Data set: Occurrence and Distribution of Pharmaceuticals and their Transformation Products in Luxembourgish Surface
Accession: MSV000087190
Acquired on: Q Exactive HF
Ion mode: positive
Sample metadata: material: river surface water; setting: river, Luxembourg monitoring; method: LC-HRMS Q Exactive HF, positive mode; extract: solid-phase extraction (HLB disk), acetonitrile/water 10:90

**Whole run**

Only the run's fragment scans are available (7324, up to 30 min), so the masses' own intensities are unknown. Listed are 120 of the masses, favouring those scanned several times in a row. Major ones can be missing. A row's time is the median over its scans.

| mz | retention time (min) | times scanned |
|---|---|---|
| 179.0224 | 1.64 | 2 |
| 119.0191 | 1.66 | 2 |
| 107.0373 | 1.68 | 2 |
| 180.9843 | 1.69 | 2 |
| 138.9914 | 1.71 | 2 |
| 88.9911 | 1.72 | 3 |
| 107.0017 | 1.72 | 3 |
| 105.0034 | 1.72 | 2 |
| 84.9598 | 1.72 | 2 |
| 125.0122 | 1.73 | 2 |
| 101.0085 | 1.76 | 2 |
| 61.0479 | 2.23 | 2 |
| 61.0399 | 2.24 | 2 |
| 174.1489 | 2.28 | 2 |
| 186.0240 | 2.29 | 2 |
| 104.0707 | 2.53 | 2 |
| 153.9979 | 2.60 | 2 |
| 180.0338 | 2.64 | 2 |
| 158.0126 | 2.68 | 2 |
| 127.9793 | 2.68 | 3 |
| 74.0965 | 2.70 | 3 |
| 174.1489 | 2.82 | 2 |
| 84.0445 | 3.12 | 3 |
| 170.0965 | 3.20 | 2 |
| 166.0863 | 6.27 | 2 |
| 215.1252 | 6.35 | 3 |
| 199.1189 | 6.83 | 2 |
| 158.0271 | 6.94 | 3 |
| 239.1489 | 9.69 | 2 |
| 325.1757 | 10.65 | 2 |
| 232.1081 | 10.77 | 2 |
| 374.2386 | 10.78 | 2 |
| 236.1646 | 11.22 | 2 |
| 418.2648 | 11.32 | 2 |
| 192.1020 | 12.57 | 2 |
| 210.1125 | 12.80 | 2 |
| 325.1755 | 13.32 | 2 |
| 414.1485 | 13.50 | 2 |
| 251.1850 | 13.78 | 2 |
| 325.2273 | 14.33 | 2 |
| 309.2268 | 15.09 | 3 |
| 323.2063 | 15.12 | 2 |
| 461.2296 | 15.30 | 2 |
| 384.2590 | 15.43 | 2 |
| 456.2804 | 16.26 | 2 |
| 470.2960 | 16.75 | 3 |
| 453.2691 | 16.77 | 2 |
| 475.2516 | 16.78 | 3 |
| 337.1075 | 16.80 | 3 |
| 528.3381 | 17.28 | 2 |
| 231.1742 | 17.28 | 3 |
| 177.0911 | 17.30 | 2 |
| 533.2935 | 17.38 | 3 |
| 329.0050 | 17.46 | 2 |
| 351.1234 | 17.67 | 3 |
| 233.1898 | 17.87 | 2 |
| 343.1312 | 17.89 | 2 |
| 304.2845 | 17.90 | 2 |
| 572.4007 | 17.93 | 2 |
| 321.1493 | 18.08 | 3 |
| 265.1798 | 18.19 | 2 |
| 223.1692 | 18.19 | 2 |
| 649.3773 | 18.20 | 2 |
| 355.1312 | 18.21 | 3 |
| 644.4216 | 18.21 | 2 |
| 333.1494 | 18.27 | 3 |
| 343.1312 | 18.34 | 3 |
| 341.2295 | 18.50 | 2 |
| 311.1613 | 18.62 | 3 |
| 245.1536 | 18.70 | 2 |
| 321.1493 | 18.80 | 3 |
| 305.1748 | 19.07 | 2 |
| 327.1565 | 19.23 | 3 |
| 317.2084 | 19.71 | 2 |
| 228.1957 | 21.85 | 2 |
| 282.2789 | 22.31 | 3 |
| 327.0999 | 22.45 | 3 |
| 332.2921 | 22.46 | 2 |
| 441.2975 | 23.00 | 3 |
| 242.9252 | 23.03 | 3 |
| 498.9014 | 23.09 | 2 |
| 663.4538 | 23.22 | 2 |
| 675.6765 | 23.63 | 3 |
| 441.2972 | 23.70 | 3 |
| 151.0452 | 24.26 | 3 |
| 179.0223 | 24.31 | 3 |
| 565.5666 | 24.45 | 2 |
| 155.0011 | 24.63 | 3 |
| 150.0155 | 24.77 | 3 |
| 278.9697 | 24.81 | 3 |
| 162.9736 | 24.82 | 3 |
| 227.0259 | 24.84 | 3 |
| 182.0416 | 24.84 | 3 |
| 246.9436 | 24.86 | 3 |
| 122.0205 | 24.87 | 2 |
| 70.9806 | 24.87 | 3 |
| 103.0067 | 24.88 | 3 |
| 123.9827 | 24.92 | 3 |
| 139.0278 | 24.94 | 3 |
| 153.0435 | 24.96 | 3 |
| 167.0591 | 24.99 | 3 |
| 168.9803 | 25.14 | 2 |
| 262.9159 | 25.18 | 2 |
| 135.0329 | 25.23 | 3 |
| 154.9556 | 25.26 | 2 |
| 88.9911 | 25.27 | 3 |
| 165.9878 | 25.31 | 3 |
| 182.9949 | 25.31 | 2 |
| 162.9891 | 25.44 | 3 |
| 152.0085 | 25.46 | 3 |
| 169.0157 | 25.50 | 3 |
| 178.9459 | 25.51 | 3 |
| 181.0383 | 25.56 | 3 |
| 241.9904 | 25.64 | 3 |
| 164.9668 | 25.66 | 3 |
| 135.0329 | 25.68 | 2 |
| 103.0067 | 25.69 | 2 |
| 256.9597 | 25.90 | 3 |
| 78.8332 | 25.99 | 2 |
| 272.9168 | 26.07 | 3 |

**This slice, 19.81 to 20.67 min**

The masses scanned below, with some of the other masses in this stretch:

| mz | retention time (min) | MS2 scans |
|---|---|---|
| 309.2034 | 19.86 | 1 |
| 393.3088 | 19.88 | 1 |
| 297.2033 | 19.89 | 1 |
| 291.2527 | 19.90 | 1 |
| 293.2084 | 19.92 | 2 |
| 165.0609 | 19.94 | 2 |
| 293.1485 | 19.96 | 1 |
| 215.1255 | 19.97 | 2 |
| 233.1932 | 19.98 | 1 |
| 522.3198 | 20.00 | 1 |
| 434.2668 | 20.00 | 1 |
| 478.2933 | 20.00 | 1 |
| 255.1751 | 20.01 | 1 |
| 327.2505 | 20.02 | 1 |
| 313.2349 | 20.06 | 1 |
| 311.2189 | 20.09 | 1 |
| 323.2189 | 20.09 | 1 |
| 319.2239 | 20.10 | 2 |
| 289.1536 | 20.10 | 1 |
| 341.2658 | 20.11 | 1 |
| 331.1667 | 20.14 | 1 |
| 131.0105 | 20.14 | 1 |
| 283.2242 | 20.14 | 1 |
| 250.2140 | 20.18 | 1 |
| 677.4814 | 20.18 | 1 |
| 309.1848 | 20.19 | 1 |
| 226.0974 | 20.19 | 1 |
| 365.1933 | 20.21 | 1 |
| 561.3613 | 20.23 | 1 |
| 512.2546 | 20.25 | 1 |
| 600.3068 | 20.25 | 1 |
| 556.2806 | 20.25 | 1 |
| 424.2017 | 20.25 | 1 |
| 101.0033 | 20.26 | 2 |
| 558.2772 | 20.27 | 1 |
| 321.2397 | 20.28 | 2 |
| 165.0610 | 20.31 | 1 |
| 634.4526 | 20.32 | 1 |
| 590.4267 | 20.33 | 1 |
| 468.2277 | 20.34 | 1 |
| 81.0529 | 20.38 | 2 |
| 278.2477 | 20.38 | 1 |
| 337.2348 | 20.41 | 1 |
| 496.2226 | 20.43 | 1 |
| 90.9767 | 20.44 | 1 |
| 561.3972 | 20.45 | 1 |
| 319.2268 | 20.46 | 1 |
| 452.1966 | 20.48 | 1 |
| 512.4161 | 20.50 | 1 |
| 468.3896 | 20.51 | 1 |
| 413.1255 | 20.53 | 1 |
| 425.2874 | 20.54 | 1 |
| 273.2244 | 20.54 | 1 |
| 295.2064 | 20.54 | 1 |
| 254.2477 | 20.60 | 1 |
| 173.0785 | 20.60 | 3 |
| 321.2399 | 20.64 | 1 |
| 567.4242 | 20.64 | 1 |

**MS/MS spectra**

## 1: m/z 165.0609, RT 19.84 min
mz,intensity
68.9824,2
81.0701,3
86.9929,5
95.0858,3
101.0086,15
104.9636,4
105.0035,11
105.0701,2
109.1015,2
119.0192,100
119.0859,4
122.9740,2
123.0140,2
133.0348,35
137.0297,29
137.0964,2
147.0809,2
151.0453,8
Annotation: Reads as magnesium adduct ion (MgC4H13O5+).

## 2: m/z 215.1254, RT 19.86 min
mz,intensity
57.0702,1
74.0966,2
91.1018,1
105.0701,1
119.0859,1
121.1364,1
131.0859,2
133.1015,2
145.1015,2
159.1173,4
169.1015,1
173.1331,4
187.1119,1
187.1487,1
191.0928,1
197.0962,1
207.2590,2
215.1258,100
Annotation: By mass alone: 74.0966 C4H12N+, 57.0702 C4H9+.

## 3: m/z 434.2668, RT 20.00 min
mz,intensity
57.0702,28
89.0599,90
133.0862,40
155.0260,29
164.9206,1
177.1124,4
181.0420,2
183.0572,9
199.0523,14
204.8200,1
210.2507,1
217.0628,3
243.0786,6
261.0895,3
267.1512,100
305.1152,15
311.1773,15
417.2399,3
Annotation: Likely formula C22H37ClO5 ([M+NH4]+, ion C22H41ClNO5+). Class: Benzene and substituted derivatives.
Chance of each structure for C22H37ClO5 [M+NH4]+:
  CC(C)(C)CC(C)(C)c1ccc(OCCOCCOCCOCCO)c(Cl)c1 (in silico), p=0.22
  none of these, p=0.78

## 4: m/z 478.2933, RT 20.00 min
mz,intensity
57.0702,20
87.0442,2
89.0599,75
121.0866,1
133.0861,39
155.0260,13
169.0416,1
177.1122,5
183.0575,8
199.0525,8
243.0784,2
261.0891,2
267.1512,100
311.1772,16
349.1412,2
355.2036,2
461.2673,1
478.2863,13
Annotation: Likely formula C24H41ClO6 ([M+NH4]+, ion C24H45ClNO6+).
Chance of each structure for C24H41ClO6 [M+NH4]+:
  CC(C)(C)CC(C)(C)c1ccc(OCCOCCOCCOCCOCCO)c(Cl)c1 (in silico), p=0.20
  none of these, p=0.80

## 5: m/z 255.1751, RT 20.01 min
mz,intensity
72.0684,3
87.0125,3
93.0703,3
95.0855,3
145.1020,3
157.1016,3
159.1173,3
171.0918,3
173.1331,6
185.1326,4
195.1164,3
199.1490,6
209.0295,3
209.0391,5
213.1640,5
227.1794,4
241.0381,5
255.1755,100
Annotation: Best ion formula, uncertain: C18H23O+. This scan alone may not settle the call.

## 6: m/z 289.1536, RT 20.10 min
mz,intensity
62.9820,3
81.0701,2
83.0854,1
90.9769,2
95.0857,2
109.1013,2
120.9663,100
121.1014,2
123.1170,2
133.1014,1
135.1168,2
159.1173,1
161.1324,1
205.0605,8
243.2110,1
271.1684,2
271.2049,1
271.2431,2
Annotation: Best ion formula, uncertain: C12H27NaO4P+. Some main peaks are unassigned, so the spectrum may be mixed.

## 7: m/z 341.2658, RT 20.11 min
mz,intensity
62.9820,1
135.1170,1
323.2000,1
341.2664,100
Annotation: Composition C18H38NaO4+; not identified further. Another ion of the same compound would help confirm this.

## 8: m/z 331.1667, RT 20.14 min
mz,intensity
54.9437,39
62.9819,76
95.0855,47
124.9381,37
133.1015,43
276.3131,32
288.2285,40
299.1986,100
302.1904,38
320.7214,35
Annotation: Composition C21H24NaO2+; not identified further. Another ion of the same compound would help confirm this.

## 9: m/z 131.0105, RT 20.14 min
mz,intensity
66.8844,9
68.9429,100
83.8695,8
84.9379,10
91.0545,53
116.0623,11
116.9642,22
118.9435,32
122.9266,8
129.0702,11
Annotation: Not annotated.

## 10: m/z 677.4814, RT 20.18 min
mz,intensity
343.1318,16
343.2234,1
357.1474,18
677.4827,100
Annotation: Composition C34H70NaO11+; not identified further. Another ion of the same compound would help confirm this.

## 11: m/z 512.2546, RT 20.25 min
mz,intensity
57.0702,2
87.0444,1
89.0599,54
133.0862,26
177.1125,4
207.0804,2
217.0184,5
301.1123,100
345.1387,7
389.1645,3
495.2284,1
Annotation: By mass alone: 133.0862 C6H13O3+, 89.0599 C4H9O2+.

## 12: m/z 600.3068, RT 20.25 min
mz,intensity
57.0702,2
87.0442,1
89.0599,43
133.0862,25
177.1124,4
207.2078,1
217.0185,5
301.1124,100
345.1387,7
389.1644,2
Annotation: By mass alone: 133.0862 C6H13O3+, 89.0599 C4H9O2+.

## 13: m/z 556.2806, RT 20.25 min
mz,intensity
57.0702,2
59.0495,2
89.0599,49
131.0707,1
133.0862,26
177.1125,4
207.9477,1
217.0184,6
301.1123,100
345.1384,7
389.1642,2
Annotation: By mass alone: 133.0862 C6H13O3+, 89.0599 C4H9O2+.

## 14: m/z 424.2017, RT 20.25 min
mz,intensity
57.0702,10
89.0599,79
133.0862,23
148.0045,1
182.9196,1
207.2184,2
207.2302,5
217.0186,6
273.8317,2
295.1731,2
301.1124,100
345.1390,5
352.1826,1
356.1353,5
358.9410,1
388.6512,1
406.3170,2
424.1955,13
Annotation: Likely formula C20H32Cl2O4 ([M+NH4]+, ion C20H36Cl2NO4+).
Chance of each structure for C20H32Cl2O4 [M+NH4]+:
  CC(C)(C)CC(C)(C)c1cc(Cl)c(OCCOCCOCCO)c(Cl)c1 (in silico), p=0.15
  CCCCCCCCc1cc(Cl)c(OCCOCCOCCO)c(Cl)c1 (in silico), p=0.03
  none of these, p=0.82

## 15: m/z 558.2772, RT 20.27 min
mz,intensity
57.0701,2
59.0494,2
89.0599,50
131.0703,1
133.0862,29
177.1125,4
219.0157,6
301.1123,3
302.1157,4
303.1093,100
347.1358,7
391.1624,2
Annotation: By mass alone: 133.0862 C6H13O3+, 89.0599 C4H9O2+.

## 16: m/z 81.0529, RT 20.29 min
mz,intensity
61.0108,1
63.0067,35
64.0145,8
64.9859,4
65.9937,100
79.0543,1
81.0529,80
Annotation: Best ion formula, uncertain: C5H6N+. What was isolated is the M+1 isotope of that ion.

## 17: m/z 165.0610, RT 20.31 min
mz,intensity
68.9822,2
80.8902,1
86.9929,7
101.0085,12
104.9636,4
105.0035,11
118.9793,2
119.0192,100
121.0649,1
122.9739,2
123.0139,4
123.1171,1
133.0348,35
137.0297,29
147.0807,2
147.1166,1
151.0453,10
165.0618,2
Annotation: Reads as magnesium adduct ion (MgC4H13O5+).

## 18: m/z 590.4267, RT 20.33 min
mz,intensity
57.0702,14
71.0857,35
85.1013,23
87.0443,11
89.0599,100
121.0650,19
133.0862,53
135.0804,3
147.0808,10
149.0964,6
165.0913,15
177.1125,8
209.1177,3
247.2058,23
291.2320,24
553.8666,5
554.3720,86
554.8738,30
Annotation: [M+NH4]+ of C31H56O9; best candidate, uncertain: CCCCCCCCCc1ccc(OCCOCCOCCOCCOCCOCCOCCOCCO)cc1.
Chance of each structure for C31H56O9 [M+NH4]+:
  CCCCCCCCCc1ccc(OCCOCCOCCOCCOCCOCCOCCOCCO)cc1, p=0.65
  CCC(C)CCC(CC)c1ccc(OCCOCCOCCOCCOCCOCCOCCOCCO)cc1, p=0.03
  CCCCCCCCCc1ccccc1OCCOCCOCCOCCOCCOCCOCCOCCO, p=0.03
  none of these, p=0.29

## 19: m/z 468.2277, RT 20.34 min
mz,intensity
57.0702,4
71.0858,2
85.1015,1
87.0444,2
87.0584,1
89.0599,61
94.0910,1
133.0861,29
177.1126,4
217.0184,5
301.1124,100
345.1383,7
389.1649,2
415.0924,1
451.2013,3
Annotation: By mass alone: 133.0861 C6H13O3+, 89.0599 C4H9O2+.

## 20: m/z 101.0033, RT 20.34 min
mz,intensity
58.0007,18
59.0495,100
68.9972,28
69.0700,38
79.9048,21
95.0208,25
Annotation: Composition C2H6NaOS+; not identified further. Another ion of the same compound would help confirm this.

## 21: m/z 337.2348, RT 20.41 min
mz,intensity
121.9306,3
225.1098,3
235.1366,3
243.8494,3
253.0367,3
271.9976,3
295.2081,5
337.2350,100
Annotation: Best ion formula, uncertain: C18H34NaO4+.

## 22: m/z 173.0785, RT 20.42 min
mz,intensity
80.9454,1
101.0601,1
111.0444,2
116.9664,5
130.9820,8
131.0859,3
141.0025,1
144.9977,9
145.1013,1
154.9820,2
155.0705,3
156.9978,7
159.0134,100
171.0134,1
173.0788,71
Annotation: Best ion formula, uncertain: C6H14NaO4+. Another ion of the same compound would help confirm this. Some main peaks are unassigned, so the spectrum may be mixed.

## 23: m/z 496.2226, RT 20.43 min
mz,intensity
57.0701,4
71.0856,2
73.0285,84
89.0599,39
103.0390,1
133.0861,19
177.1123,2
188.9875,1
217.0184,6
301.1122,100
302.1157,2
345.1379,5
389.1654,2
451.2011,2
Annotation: Formula candidates: C21H40NO8P2+ 0.44. By mass alone: 133.0861 C6H13O3+, 89.0599 C4H9O2+, 73.0285 C3H5O2+.

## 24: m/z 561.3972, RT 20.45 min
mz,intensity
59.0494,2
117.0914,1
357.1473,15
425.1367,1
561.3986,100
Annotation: Composition C28H58NaO9+; not identified further. Another ion of the same compound would help confirm this.

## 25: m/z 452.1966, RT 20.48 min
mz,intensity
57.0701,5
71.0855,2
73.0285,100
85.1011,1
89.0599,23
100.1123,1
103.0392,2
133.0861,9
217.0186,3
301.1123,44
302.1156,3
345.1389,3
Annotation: Formula candidates: C19H36NO7P2+ 0.61. If right, neutral C19H35NO7P2, [M+H]+. By mass alone: 133.0861 C6H13O3+, 89.0599 C4H9O2+, 73.0285 C3H5O2+.

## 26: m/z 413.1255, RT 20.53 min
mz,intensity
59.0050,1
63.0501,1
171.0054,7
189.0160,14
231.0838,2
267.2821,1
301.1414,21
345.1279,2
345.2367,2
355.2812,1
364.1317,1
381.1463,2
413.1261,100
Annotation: Formula candidates: C18H22N4NaO4S+ 0.09.

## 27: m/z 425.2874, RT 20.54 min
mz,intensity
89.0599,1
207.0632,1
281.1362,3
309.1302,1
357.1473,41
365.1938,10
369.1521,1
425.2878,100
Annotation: Composition C22H42NaO6+; not identified further. Another ion of the same compound would help confirm this.

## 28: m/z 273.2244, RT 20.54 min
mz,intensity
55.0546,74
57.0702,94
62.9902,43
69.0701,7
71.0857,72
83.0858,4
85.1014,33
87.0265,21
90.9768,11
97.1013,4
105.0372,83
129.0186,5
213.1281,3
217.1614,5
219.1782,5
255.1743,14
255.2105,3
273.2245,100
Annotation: Likely formula C16H32OS ([M+H]+, ion C16H33OS+).

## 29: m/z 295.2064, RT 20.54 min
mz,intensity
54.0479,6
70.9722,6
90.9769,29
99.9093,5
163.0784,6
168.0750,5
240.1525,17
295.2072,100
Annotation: Appears at about the same time as scan 28, and together they fit one molecule, C16H32OS, as [M+H]+ there and [M+Na]+ here. That would make the ion C16H32NaOS+.

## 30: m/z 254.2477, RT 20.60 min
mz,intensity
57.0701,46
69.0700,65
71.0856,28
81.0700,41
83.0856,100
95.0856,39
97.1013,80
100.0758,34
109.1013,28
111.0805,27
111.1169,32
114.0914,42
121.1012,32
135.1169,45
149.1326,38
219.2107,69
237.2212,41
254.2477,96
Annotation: Likely formula C16H31NO ([M+H]+, ion C16H32NO+). Class: Fatty Acyls.

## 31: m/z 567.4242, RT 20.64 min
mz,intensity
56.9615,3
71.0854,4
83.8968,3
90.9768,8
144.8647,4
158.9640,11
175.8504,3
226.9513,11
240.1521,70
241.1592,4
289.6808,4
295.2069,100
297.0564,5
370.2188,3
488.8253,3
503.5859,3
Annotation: Formula candidates: C33H59O7+ 0.17.

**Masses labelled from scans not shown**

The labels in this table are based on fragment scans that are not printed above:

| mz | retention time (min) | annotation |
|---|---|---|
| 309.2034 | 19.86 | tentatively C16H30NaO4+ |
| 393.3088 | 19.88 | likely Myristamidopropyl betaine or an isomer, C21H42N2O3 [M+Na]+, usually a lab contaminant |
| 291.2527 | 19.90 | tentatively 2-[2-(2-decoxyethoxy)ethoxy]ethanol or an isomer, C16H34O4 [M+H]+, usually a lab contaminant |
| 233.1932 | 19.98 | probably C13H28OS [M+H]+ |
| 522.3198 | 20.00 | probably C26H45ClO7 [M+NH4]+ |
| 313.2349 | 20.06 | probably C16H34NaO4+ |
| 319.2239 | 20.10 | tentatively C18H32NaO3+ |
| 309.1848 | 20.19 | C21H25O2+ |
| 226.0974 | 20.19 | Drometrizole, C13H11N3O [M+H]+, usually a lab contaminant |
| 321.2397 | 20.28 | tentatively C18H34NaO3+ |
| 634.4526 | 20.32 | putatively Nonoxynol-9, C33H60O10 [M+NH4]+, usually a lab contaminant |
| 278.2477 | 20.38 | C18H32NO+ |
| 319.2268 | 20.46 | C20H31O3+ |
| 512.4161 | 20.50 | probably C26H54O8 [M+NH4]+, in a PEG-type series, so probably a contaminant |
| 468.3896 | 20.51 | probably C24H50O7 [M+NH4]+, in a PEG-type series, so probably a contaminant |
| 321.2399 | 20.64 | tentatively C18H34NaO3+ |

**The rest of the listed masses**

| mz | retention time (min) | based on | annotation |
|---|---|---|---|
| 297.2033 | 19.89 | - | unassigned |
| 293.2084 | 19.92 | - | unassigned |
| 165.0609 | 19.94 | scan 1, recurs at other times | probably a magnesium adduct ion (perhaps background, or a peak's tail) |
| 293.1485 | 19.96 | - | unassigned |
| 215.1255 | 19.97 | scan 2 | unassigned |
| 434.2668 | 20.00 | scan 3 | probably C22H37ClO5 [M+NH4]+ |
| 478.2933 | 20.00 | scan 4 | probably C24H41ClO6 [M+NH4]+ |
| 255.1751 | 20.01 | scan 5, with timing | tentatively C18H23O+, though it may just be [M+Na]+ of the molecule that gives 233.1932 (C13H28OS) |
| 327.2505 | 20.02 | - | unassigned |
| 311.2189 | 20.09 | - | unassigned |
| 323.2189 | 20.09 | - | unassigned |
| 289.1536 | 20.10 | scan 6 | tentatively C12H27NaO4P+ (the spectrum may be mixed) |
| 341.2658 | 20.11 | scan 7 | probably C18H38NaO4+ |
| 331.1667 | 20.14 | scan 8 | probably C21H24NaO2+ |
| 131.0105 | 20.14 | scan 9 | unassigned |
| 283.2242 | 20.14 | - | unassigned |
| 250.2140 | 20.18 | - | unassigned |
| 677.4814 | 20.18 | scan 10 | probably C34H70NaO11+ |
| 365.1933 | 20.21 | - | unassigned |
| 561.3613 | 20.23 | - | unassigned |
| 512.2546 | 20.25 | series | likely an ethoxylated polymer, one of a series with steps of C2H4O |
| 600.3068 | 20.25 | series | likely an ethoxylated polymer, one of a series with steps of C2H4O |
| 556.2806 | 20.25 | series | likely an ethoxylated polymer, one of a series with steps of C2H4O |
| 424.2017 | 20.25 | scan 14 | probably C20H32Cl2O4 [M+NH4]+, in a PEG-type series, so probably a contaminant |
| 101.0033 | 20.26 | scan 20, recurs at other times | probably C2H6NaOS+ (perhaps background, or a peak's tail) |
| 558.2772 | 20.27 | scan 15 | unassigned |
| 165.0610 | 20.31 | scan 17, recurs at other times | probably a magnesium adduct ion (perhaps background, or a peak's tail) |
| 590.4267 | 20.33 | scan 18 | tentatively CCCCCCCCCc1ccc(OCCOCCOCCOCCOCCOCCOCCOCCO)cc1, C31H56O9 [M+NH4]+, usually a lab contaminant |
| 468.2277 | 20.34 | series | likely an ethoxylated polymer, one of a series with steps of C2H4O |
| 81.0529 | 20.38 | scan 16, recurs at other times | perhaps an isotope peak of C5H6N+ (perhaps background, or a peak's tail) |
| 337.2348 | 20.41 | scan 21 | tentatively C18H34NaO4+ |
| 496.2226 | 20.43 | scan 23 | unassigned |
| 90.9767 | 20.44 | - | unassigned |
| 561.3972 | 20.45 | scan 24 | probably C28H58NaO9+ |
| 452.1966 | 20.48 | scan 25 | unassigned |
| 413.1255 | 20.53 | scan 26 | unassigned |
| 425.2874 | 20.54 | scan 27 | probably C22H42NaO6+ |
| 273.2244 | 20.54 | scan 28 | probably C16H32OS [M+H]+ |
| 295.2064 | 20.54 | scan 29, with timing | probably [M+Na]+ of the molecule that gives 273.2244 (C16H32OS) |
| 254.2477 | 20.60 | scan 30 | probably C16H31NO [M+H]+ |
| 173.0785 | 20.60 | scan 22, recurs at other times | tentatively C6H14NaO4+ (the spectrum may be mixed) (perhaps background, or a peak's tail) |
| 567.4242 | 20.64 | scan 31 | unassigned |

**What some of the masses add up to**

- At 20.54 min, 2 masses probably come from one molecule, C16H32OS: 273.2244 [M+H]+ and 295.2064 [M+Na]+.